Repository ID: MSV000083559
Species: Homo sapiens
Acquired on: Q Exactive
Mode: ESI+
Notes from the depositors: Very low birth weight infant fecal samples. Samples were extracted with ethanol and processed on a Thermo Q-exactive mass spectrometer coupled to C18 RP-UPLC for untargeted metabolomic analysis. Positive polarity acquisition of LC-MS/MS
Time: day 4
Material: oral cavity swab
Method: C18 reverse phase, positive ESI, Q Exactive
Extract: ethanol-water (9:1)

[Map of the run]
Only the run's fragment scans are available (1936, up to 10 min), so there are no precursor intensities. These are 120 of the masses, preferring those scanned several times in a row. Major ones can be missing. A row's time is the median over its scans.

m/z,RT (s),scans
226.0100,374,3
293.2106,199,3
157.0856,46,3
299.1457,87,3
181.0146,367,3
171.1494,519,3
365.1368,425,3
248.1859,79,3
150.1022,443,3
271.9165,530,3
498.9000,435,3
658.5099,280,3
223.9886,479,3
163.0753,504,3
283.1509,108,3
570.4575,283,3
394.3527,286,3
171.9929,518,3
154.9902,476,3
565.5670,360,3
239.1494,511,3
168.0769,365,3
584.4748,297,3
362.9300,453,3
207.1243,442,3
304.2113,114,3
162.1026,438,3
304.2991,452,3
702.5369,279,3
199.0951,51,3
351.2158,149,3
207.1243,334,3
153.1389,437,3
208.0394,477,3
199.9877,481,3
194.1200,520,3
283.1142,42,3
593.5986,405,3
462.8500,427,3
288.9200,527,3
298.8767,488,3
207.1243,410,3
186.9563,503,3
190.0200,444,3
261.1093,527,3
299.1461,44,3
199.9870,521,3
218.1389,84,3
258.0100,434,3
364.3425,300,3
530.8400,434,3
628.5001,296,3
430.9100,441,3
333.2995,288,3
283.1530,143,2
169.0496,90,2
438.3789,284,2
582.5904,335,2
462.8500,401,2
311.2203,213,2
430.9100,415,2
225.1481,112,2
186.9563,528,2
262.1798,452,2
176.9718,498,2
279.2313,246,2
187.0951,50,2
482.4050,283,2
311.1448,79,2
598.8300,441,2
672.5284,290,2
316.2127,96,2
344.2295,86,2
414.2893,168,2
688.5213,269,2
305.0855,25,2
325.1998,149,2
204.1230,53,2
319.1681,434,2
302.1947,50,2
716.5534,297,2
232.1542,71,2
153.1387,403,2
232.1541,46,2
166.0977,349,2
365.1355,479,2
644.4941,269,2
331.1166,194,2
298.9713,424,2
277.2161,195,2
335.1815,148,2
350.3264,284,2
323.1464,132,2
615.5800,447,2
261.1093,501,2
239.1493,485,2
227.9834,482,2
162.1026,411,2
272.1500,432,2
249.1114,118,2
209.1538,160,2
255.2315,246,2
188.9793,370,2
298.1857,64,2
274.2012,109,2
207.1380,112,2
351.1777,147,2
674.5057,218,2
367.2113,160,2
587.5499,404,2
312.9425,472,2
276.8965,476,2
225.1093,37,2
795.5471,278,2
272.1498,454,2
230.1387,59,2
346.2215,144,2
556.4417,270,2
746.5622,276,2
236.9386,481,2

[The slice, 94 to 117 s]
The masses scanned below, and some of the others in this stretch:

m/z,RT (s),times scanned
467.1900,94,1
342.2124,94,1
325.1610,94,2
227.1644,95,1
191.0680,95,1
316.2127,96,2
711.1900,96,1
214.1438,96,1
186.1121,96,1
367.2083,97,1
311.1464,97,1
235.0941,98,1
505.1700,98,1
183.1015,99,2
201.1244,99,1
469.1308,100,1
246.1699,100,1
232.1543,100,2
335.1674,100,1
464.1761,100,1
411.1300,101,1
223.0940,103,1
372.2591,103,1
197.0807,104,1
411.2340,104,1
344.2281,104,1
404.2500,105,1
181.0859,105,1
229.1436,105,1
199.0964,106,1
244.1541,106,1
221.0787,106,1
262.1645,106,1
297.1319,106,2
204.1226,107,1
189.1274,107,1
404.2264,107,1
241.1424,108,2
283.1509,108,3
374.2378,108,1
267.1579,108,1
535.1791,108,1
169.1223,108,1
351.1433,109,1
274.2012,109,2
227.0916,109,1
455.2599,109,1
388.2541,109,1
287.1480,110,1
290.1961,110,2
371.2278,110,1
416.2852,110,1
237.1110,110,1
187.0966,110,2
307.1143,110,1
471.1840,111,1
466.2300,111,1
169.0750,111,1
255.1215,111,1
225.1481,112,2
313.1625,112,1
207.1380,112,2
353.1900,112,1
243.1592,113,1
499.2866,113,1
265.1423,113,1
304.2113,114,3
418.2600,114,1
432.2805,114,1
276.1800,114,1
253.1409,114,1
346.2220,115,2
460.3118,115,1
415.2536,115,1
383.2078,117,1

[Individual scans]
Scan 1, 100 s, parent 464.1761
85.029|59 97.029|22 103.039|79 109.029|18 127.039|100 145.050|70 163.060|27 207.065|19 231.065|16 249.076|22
[M+NH4]+ of C19H26O12; a weak lead is COc1cc(OC2OC(COC(=O)CC(C)(O)CC(=O)O)C(O)C(O)C2O)ccc1O or something close to it. Confidence 0.51.
Assigned peaks:
  85.029 C4H5O2+
  97.029 C5H5O2+
  103.039 C4H7O3+
  109.029 C6H5O2+
  127.039 C6H7O3+
  145.050 C6H9O4+
  163.060 C6H11O5+
  207.065 C11H11O4+
  231.065 C13H11O4+
  249.076 C13H13O5+
Possible structures for C19H26O12 [M+NH4]+ (probability):
  COc1cc(OC2OC(COC(=O)CC(C)(O)CC(=O)O)C(O)C(O)C2O)ccc1O 0.28
  none of these 0.72

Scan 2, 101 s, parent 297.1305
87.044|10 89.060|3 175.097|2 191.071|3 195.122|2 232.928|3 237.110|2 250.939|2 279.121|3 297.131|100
Likely formula C13H22O6 ([M+Na]+, ion C13H22NaO6+). This scan alone may not settle the call. Confidence 0.86.
Assigned peaks:
  87.044 C4H7O2+
  89.060 C4H9O2+
  175.097 C8H15O4+ (loss of C5H7NaO2)
  191.071 C11H11O3+
  195.122 C8H19O5+ (loss of C5H3NaO)
  237.110 C11H18NaO4+ (loss of C2H4O2)
  279.121 C13H20NaO5+ (loss of H2O)
  297.131 C13H22NaO6+ (precursor)

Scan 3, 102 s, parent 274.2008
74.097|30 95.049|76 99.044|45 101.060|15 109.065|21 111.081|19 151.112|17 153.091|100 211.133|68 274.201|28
Ion formula probably C14H28NO4+. Confidence 0.69.
Assigned peaks:
  95.049 C6H7O+
  99.044 C5H7O2+ (loss of C9H21NO2)
  101.060 C5H9O2+ (loss of C9H19NO2)
  109.065 C7H9O+
  111.081 C7H11O+ (loss of C7H17NO3)
  211.133 C12H19O3+
  274.201 C14H28NO4+ (precursor)

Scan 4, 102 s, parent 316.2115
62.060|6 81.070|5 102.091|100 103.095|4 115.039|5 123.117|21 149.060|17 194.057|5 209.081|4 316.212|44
Likely formula C16H29NO5 ([M+H]+, ion C16H30NO5+). Confidence 0.88. Likely class: Fatty Acyls.
Assigned peaks:
  62.060 C2H8NO+
  81.070 C6H9+
  102.091 C5H12NO+
  115.039 C5H7O3+
  123.117 C9H15+ (loss of C7H15NO5)
  149.060 C9H9O2+
  316.212 C16H30NO5+ (precursor)
Possible structures for C16H29NO5 [M+H]+ (probability):
  COC(=O)CCC(=O)OCCN1C(C)(C)CC(O)CC1(C)C 0.11
  CC1(C)CC(OC(=O)CCCC(=O)O)CC(C)(C)N1CCO (in silico) 0.03
  COC(=O)CCC(=O)OC1CC(C)(C)N(CCO)C(C)(C)C1 (in silico) 0.03
  none of these 0.83

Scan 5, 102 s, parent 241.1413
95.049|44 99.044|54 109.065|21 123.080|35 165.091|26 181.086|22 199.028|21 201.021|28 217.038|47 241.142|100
Likely formula C11H22O4 ([M+Na]+, ion C11H22NaO4+). Another ion of the same compound would help confirm this. Confidence 0.88.
Assigned peaks:
  95.049 C6H7O+
  99.044 C5H7O2+
  109.065 C7H9O+
  123.080 C8H11O+
  241.142 C11H22NaO4+ (precursor)

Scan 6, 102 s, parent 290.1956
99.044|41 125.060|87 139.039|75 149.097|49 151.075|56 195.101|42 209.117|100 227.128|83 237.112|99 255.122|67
Ion formula probably C14H28NO5+. This scan alone may not settle the call. Confidence 0.72.
Assigned peaks:
  99.044 C5H7O2+ (loss of C9H21NO3)
  125.060 C7H9O2+
  139.039 C7H7O3+
  149.097 C10H13O+
  151.075 C9H11O2+
  195.101 C11H15O3+
  209.117 C12H17O3+
  227.128 C12H19O4+

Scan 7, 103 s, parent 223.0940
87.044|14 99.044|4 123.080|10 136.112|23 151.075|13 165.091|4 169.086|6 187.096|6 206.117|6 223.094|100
Likely formula C10H16O4 ([M+Na]+, ion C10H16NaO4+). This scan alone may not settle the call. Confidence 0.88.
Assigned peaks:
  87.044 C4H7O2+ (loss of C6H9NaO2)
  99.044 C5H7O2+ (loss of C5H9NaO2)
  123.080 C8H11O+ (loss of C2H5NaO3)
  151.075 C9H11O2+
  165.091 C10H13O2+
  169.086 C9H13O3+ (loss of CH3NaO)
  187.096 C9H15O4+ (loss of CHNa)
  223.094 C10H16NaO4+ (precursor)

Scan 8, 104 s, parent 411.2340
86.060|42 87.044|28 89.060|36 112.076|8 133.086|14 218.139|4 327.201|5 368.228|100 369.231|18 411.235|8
Neutral losses: HNCO to 368.228. Small ions: 89.060 C4H9O2+, 87.044 C4H7O2+, 86.060 C4H8NO+. Often a marker: 89.060 (polyethylene glycol unit); isomers are possible. Ranked ion formulas (unconfirmed): C17H35N2O9+ 0.19. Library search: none.

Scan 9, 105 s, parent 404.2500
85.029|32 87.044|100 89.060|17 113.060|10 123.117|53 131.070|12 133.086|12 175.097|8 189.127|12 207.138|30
Ion formula probably C16H38NO10+. Another ion of the same compound would help confirm this. Confidence 0.71.
Assigned peaks:
  85.029 C4H5O2+
  87.044 C4H7O2+
  89.060 C4H9O2+
  113.060 C6H9O2+
  123.117 C9H15+
  131.070 C6H11O3+
  133.086 C6H13O3+
  175.097 C8H15O4+
  189.127 C13H17O+
  207.138 C13H19O2+

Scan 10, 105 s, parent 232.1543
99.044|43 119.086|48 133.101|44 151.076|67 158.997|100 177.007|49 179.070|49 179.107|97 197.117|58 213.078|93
Likely formula C11H18O4 ([M+NH4]+, ion C11H22NO4+). Confidence 0.83.
Assigned peaks:
  99.044 C5H7O2+ (loss of C6H15NO2)
  119.086 C9H11+
  133.101 C10H13+
  151.076 C9H11O2+
  179.107 C11H15O2+ (loss of 2 H2O + NH3)
  197.117 C11H17O3+ (loss of H2O + NH3)

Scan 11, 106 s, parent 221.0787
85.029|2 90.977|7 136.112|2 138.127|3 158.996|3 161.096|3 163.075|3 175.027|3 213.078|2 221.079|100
Ion formula probably C10H14NaO4+. This scan alone may not settle the call.

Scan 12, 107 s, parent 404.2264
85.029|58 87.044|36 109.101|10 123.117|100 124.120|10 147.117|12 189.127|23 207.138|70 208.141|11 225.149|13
[M+NH4]+ of C19H30O8; a weak lead is CC(=O)C=C(O)C1=C(C)CC(OC2OC(CO)C(O)C(O)C2O)CC1(C)C or something close to it. Confidence 0.51. Likely class: Prenol lipids.
Assigned peaks:
  85.029 C4H5O2+
  87.044 C4H7O2+
  109.101 C8H13+
  123.117 C9H15+
  147.117 C11H15+
  189.127 C13H17O+
  207.138 C13H19O2+ (loss of C6H15NO6)
  225.149 C13H21O3+ (loss of C6H13NO5)
Possible structures for C19H30O8 [M+NH4]+ (probability):
  CC(=O)C=C(O)C1=C(C)CC(OC2OC(CO)C(O)C(O)C2O)CC1(C)C 0.30
  CC(=O)C=CC12OC1(C)CC(OC1OC(CO)C(O)C(O)C1O)CC2(C)C 0.05
  Citroside A, CC(=O)C=C=C1C(C)(C)CC(O)CC1(C)OC1OC(CO)C(O)C(O)C1O 0.04
  none of these 0.61

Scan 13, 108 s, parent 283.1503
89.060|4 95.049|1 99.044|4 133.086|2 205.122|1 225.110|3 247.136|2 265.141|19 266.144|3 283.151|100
Likely formula C13H24O5 ([M+Na]+, ion C13H24NaO5+). This scan alone may not settle the call. Confidence 0.70.
Assigned peaks:
  89.060 C4H9O2+ (loss of C9H15NaO3)
  95.049 C6H7O+
  99.044 C5H7O2+ (loss of C8H17NaO3)
  133.086 C6H13O3+ (loss of C7H11NaO2)
  205.122 C13H17O2+
  225.110 C10H18NaO4+ (loss of C3H6O)
  265.141 C13H22NaO4+ (loss of H2O)
  283.151 C13H24NaO5+ (precursor)

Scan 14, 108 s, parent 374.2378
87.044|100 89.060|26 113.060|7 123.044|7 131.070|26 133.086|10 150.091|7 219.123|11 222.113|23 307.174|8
Likely formula C15H32O9 ([M+NH4]+, ion C15H36NO9+). This scan alone may not settle the call. Confidence 0.71.
Assigned peaks:
  87.044 C4H7O2+
  89.060 C4H9O2+
  113.060 C6H9O2+
  123.044 C7H7O2+
  131.070 C6H11O3+
  133.086 C6H13O3+
  150.091 C9H12NO+
  307.174 C14H27O7+

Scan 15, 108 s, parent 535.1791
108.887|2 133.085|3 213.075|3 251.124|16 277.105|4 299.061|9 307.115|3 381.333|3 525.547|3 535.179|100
Ion formula probably C24H32NaO12+. Confidence 0.71.
Assigned peaks:
  133.085 C6H13O3+
  213.075 C8H14NaO5+
  251.124 C12H20NaO4+
  277.105 C13H18NaO5+
  299.061 C9H15O11+
  307.115 C14H20NaO6+
  535.179 C24H32NaO12+ (precursor)

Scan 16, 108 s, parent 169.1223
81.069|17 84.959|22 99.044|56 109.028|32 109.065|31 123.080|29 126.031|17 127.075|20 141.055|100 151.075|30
Likely formula C10H16O2 ([M+H]+, ion C10H17O2+).

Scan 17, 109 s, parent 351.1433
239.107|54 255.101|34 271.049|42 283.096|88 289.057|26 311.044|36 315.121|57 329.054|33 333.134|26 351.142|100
Neutral losses: H2O to 333.134, 2 H2O to 315.121. Ranked ion formulas (unconfirmed): C18H23O7+ 0.79. If right, neutral C18H22O7, [M+H]+. Assuming C18H23O7+: fragment formulas: 333.134 C18H21O6+, 315.121 C18H19O5+, 283.096 C17H15O4+, 255.101 C16H15O3+, 239.107 C16H15O2+. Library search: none.

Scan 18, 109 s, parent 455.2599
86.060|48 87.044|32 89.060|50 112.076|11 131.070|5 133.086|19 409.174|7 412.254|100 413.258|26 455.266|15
Neutral losses: HNCO to 412.254. Small ions: 89.060 C4H9O2+, 87.044 C4H7O2+, 86.060 C4H8NO+. Often a marker: 89.060 (polyethylene glycol unit); isomers are possible. Ranked ion formulas (unconfirmed): C19H39N2O10+ 0.14. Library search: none.

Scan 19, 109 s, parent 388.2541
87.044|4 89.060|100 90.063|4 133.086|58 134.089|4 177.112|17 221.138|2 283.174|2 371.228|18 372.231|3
[M+NH4]+ of C16H34O9, probably Octaethylene glycol, OCCOCCOCCOCCOCCOCCOCCOCCO. Confidence 0.90. Likely class: Organooxygen compounds.
Assigned peaks:
  89.060 C4H9O2+
  133.086 C6H13O3+
  177.112 C8H17O4+
  371.228 C16H35O9+ (loss of NH3)
Possible structures for C16H34O9 [M+NH4]+ (probability):
  Octaethylene glycol, OCCOCCOCCOCCOCCOCCOCCOCCO 0.90
  none of these 0.10

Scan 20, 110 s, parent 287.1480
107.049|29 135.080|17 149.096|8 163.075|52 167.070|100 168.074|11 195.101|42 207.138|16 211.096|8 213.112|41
Likely formula C14H22O6 ([M+H]+, ion C14H23O6+). Confidence 0.86.
Assigned peaks:
  107.049 C7H7O+ (loss of C7H16O5)
  135.080 C9H11O+ (loss of C5H12O5)
  149.096 C10H13O+ (loss of C4H10O5)
  167.070 C9H11O3+ (loss of C5H12O3)
  195.101 C11H15O3+ (loss of C3H8O3)
  207.138 C13H19O2+ (loss of CH4O4)
  211.096 C11H15O4+ (loss of C3H8O2)
  213.112 C11H17O4+ (loss of C3H6O2)
Possible structures for C14H22O6 [M+H]+ (probability):
  COc1cc(CCCO)cc(OC)c1OC(CO)CO 0.14
  none of these 0.86

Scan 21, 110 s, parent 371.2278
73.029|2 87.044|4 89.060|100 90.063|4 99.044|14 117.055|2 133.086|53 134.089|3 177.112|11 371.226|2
Appears at about the same time as scan 19, and together they fit one molecule, C16H34O9, as [M+NH4]+ there and [M+H]+ here. Best structure, with high confidence: Octaethylene glycol, OCCOCCOCCOCCOCCOCCOCCOCCO (C16H34O9, [M+H]+). Confidence 0.91. Likely class: Organooxygen compounds.
Assigned peaks:
  89.060 C4H9O2+
  99.044 C5H7O2+
  133.086 C6H13O3+
  177.112 C8H17O4+ (loss of C8H18O5)
  371.226 C16H35O9+ (precursor)
Possible structures for C16H34O9 [M+H]+ (probability):
  Octaethylene glycol, OCCOCCOCCOCCOCCOCCOCCOCCO 0.91
  none of these 0.09

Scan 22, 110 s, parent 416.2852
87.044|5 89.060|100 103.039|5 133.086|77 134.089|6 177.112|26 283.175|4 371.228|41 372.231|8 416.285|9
Likely formula C18H38O9 ([M+NH4]+, ion C18H42NO9+). Confidence 0.84. Likely class: Organooxygen compounds.
Assigned peaks:
  87.044 C4H7O2+
  89.060 C4H9O2+
  103.039 C4H7O3+
  133.086 C6H13O3+
  177.112 C8H17O4+
  371.228 C16H35O9+ (loss of C2H7N)
  416.285 C18H42NO9+ (precursor)
Possible structures for C18H38O9 [M+NH4]+ (probability):
  3,6,9,12,15,18,21,24-octaoxahexacosan-1-ol, CCOCCOCCOCCOCCOCCOCCOCCOCCO 0.41
  none of these 0.59

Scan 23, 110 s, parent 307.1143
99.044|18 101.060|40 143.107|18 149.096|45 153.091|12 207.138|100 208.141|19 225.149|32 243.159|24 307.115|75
Ion formula probably C14H20NaO6+. Another ion of the same compound would help confirm this. Confidence 0.67.
Assigned peaks:
  99.044 C5H7O2+
  101.060 C5H9O2+
  143.107 C8H15O2+ (loss of C6H5NaO4)
  149.096 C10H13O+ (loss of C4H7NaO5)
  153.091 C9H13O2+ (loss of C5H7NaO4)
  307.115 C14H20NaO6+ (precursor)

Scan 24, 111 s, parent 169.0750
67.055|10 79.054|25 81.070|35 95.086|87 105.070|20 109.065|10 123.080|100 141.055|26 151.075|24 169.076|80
Ion formula probably C11H9N2+. Possibly formed in the source. Much of the strong signal is not assigned to this ion.

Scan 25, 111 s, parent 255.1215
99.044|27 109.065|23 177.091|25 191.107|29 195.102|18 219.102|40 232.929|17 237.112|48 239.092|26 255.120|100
Neutral losses: H2O to 237.112, C2H4O2 to 195.102, CH2O2 + H2O to 191.107. Ranked ion formulas (unconfirmed): C13H19O5+ 0.89. If right, neutral C13H18O5, [M+H]+. Assuming C13H19O5+: fragment formulas: 239.092 C12H15O5+, 237.112 C13H17O4+, 219.102 C13H15O3+, 195.102 C11H15O3+, 191.107 C12H15O2+, 177.091 C11H13O2+, 109.065 C7H9O+, 99.044 C5H7O2+. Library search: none.

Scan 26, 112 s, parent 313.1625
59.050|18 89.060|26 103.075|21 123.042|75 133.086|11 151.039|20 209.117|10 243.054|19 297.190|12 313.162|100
Likely formula C14H26O6 ([M+Na]+, ion C14H26NaO6+). Confidence 0.82.
Assigned peaks:
  59.050 C3H7O+
  89.060 C4H9O2+
  103.075 C5H11O2+
  123.042 C5H8NaO2+ (loss of C9H18O4)
  133.086 C6H13O3+ (loss of C8H13NaO3)
  151.039 C8H7O3+
  209.117 C12H17O3+
  313.162 C14H26NaO6+ (precursor)

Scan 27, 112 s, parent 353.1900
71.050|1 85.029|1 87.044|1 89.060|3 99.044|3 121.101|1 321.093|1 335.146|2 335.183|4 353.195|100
Ranked ion formulas (unconfirmed): C14H29N2O8+ 0.73. If right, neutral C14H28N2O8, [M+H]+. Assuming C14H29N2O8+: fragment formulas: 335.183 C14H27N2O7+, 121.101 C9H13+, 99.044 C5H7O2+, 89.060 C4H9O2+, 87.044 C4H7O2+, 85.029 C4H5O2+, 71.050 C4H7O+. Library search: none.

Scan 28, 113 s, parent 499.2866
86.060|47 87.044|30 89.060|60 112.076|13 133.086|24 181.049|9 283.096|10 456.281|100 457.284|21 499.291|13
Neutral losses: HNCO to 456.281. Small ions: 89.060 C4H9O2+, 87.044 C4H7O2+, 86.060 C4H8NO+. Often a marker: 89.060 (polyethylene glycol unit); isomers are possible. Formula: undetermined. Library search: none.

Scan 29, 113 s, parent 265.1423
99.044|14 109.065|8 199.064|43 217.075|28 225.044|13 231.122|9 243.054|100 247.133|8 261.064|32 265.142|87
Small ions: 109.065 C7H9O+, 99.044 C5H7O2+. Formula: undetermined. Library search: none.

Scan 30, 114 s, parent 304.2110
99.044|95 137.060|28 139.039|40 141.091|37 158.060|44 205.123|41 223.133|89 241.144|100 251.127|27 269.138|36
Ion formula probably C15H30NO5+. Another ion of the same compound would help confirm this. Confidence 0.54.
Assigned peaks:
  99.044 C5H7O2+
  137.060 C8H9O2+
  139.039 C7H7O3+
  141.091 C8H13O2+ (loss of C7H17NO3)
  205.123 C13H17O2+
  223.133 C13H19O3+
  241.144 C13H21O4+

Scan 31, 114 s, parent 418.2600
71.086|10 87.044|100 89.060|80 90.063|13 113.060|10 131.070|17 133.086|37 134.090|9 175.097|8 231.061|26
Small ions: 133.086 C6H13O3+, 89.060 C4H9O2+, 87.044 C4H7O2+, 71.086 C5H11+. Often a marker: 133.086 (polyethylene glycol unit), 89.060 (polyethylene glycol unit); isomers are possible. Ranked ion formulas (unconfirmed): C24H36NO5+ 0.23. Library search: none.

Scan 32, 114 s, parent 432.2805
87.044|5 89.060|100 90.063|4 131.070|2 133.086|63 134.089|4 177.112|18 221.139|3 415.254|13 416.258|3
[M+NH4]+ of C18H38O10, probably Nonaethylene glycol, OCCOCCOCCOCCOCCOCCOCCOCCOCCO. Confidence 0.88. Likely class: Organooxygen compounds.
Assigned peaks:
  87.044 C4H7O2+
  89.060 C4H9O2+
  133.086 C6H13O3+
  177.112 C8H17O4+
  415.254 C18H39O10+ (loss of NH3)
Possible structures for C18H38O10 [M+NH4]+ (probability):
  Nonaethylene glycol, OCCOCCOCCOCCOCCOCCOCCOCCOCCO 0.88
  none of these 0.12

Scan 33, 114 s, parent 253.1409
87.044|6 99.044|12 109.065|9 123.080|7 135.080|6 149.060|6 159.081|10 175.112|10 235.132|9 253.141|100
Ion formula probably C12H22NaO4+. This spectrum alone may not be enough to confirm it. Confidence 0.73.
Assigned peaks:
  87.044 C4H7O2+ (loss of C8H15NaO2)
  99.044 C5H7O2+ (loss of C7H15NaO2)
  109.065 C7H9O+
  123.080 C8H11O+
  135.080 C9H11O+
  175.112 C12H15O+
  235.132 C12H20NaO3+ (loss of H2O)
  253.141 C12H22NaO4+ (precursor)

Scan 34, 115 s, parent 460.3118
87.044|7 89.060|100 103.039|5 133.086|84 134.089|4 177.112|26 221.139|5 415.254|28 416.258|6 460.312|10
[M+NH4]+ of C20H42O10; best candidate, uncertain: PEG-10EO, CCOCCOCCOCCOCCOCCOCCOCCOCCOCCO. Confidence 0.55. Likely class: Organooxygen compounds.
Assigned peaks:
  87.044 C4H7O2+
  89.060 C4H9O2+
  103.039 C4H7O3+
  133.086 C6H13O3+
  177.112 C8H17O4+
  221.139 C10H21O5+
  415.254 C18H39O10+ (loss of C2H7N)
  460.312 C20H46NO10+ (precursor)
Possible structures for C20H42O10 [M+NH4]+ (probability):
  PEG-10EO, CCOCCOCCOCCOCCOCCOCCOCCOCCOCCO 0.55
  none of these 0.45

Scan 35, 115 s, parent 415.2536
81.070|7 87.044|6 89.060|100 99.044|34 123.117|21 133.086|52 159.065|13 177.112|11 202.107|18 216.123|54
Appears at about the same time as scan 32, and together they fit one molecule, C18H38O10, as [M+NH4]+ there and [M+H]+ here. [M+H]+ of C18H38O10, probably Nonaethylene glycol, OCCOCCOCCOCCOCCOCCOCCOCCOCCO. Confidence 0.86. Likely class: Organooxygen compounds.
Assigned peaks:
  81.070 C6H9+
  87.044 C4H7O2+
  89.060 C4H9O2+
  99.044 C5H7O2+
  123.117 C9H15+
  133.086 C6H13O3+
  159.065 C7H11O4+
  177.112 C8H17O4+
Possible structures for C18H38O10 [M+H]+ (probability):
  Nonaethylene glycol, OCCOCCOCCOCCOCCOCCOCCOCCOCCO 0.86
  none of these 0.14

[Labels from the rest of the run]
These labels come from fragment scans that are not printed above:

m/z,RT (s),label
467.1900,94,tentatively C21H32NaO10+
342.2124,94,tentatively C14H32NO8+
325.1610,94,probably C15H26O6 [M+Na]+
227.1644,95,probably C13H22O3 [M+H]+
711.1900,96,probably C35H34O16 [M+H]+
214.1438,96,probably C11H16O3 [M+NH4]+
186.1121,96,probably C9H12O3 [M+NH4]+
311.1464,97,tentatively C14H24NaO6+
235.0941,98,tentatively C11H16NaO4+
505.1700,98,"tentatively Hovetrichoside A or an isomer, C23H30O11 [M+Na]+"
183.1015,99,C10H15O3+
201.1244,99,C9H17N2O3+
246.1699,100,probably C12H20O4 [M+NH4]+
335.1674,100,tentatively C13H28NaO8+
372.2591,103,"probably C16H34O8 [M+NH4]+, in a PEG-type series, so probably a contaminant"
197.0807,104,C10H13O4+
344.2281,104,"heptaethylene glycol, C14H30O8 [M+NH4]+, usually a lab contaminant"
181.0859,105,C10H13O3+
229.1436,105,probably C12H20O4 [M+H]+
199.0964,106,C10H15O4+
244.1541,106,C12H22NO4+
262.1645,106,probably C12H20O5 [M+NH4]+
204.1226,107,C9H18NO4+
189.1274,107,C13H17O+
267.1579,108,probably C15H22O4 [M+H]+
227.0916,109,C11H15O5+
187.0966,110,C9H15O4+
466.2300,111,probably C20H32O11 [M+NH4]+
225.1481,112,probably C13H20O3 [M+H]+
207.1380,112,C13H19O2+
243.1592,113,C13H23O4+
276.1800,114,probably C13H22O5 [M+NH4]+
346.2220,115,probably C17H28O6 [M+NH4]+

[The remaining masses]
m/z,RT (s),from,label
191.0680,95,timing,probably [M+Na]+ of the molecule that gives 186.1121 (C9H12O3)
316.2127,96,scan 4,probably C16H29NO5 [M+H]+
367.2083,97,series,"probably a PEG-type polymer or detergent, one of a series with steps of C2H4O"
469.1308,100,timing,probably [M+Na]+ of the molecule that gives 464.1761 (C19H26O12)
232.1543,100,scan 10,probably C11H18O4 [M+NH4]+
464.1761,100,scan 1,"tentatively COc1cc(OC2OC(COC(=O)CC(C)(O)CC(=O)O)C(O)C(O)C2O)ccc1O or an isomer, C19H26O12 [M+NH4]+"
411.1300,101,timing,probably [M+H-2H2O]+ of the molecule that gives 464.1761 (C19H26O12)
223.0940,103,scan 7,probably C10H16O4 [M+Na]+
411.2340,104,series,"probably a PEG-type polymer or detergent, one of a series with steps of C2H4O"
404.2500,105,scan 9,tentatively C16H38NO10+
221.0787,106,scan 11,tentatively C10H14NaO4+
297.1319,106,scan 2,probably C13H22O6 [M+Na]+
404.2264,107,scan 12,"tentatively CC(=O)C=C(O)C1=C(C)CC(OC2OC(CO)C(O)C(O)C2O)CC1(C)C or an isomer, C19H30O8 [M+NH4]+"
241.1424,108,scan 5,probably C11H22O4 [M+Na]+
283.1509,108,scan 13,probably C13H24O5 [M+Na]+
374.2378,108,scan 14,probably C15H32O9 [M+NH4]+
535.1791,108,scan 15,tentatively C24H32NaO12+
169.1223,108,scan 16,probably C10H16O2 [M+H]+
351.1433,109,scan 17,no label
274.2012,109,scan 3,tentatively C14H28NO4+
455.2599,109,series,"probably a PEG-type polymer or detergent, one of a series with steps of C2H4O"
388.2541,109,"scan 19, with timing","probably [M+NH4]+ of the molecule that gives 371.2278 (Octaethylene glycol), usually a lab contaminant"
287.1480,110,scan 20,probably C14H22O6 [M+H]+
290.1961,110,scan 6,tentatively C14H28NO5+
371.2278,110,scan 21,"Octaethylene glycol, C16H34O9 [M+H]+, usually a lab contaminant"
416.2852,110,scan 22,"probably C18H38O9 [M+NH4]+, in a PEG-type series, so probably a contaminant"
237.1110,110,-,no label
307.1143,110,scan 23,tentatively C14H20NaO6+
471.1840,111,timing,probably [M+Na]+ of the molecule that gives 466.2300 (C20H32O11)
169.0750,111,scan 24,tentatively C11H9N2+ (the spectrum may be mixed)
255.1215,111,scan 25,no label
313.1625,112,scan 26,probably C14H26O6 [M+Na]+
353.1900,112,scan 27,no label
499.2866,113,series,"probably a PEG-type polymer or detergent, one of a series with steps of C2H4O"
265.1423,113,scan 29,no label
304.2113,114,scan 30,tentatively C15H30NO5+
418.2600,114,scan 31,no label
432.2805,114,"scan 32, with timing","probably [M+NH4]+ of the molecule that gives 415.2536 (likely Nonaethylene glycol), usually a lab contaminant"
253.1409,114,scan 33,tentatively C12H22NaO4+
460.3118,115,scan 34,"tentatively PEG-10EO, C20H42O10 [M+NH4]+, usually a lab contaminant"
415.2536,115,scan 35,"likely Nonaethylene glycol, C18H38O10 [M+H]+, usually a lab contaminant"
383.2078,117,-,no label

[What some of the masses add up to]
- At 96 s, 2 masses probably come from one molecule, C9H12O3: 186.1121 [M+NH4]+ and 191.0680 [M+Na]+.
- At 100 s, 3 masses probably come from one molecule, tentatively COc1cc(OC2OC(COC(=O)CC(C)(O)CC(=O)O)C(O)C(O)C2O)ccc1O or an isomer (C19H26O12): 464.1761 [M+NH4]+, 469.1308 [M+Na]+ and 411.1300 [M+H-2H2O]+.
- At 110 s, 2 masses probably come from one molecule, Octaethylene glycol (C16H34O9), usually a lab contaminant: 371.2278 [M+H]+ and 388.2541 [M+NH4]+.
- At 111 s, 2 masses probably come from one molecule, C20H32O11: 466.2300 [M+NH4]+ and 471.1840 [M+Na]+.
- At 115 s, 2 masses probably come from one molecule, likely Nonaethylene glycol (C18H38O10), usually a lab contaminant: 415.2536 [M+H]+ and 432.2805 [M+NH4]+.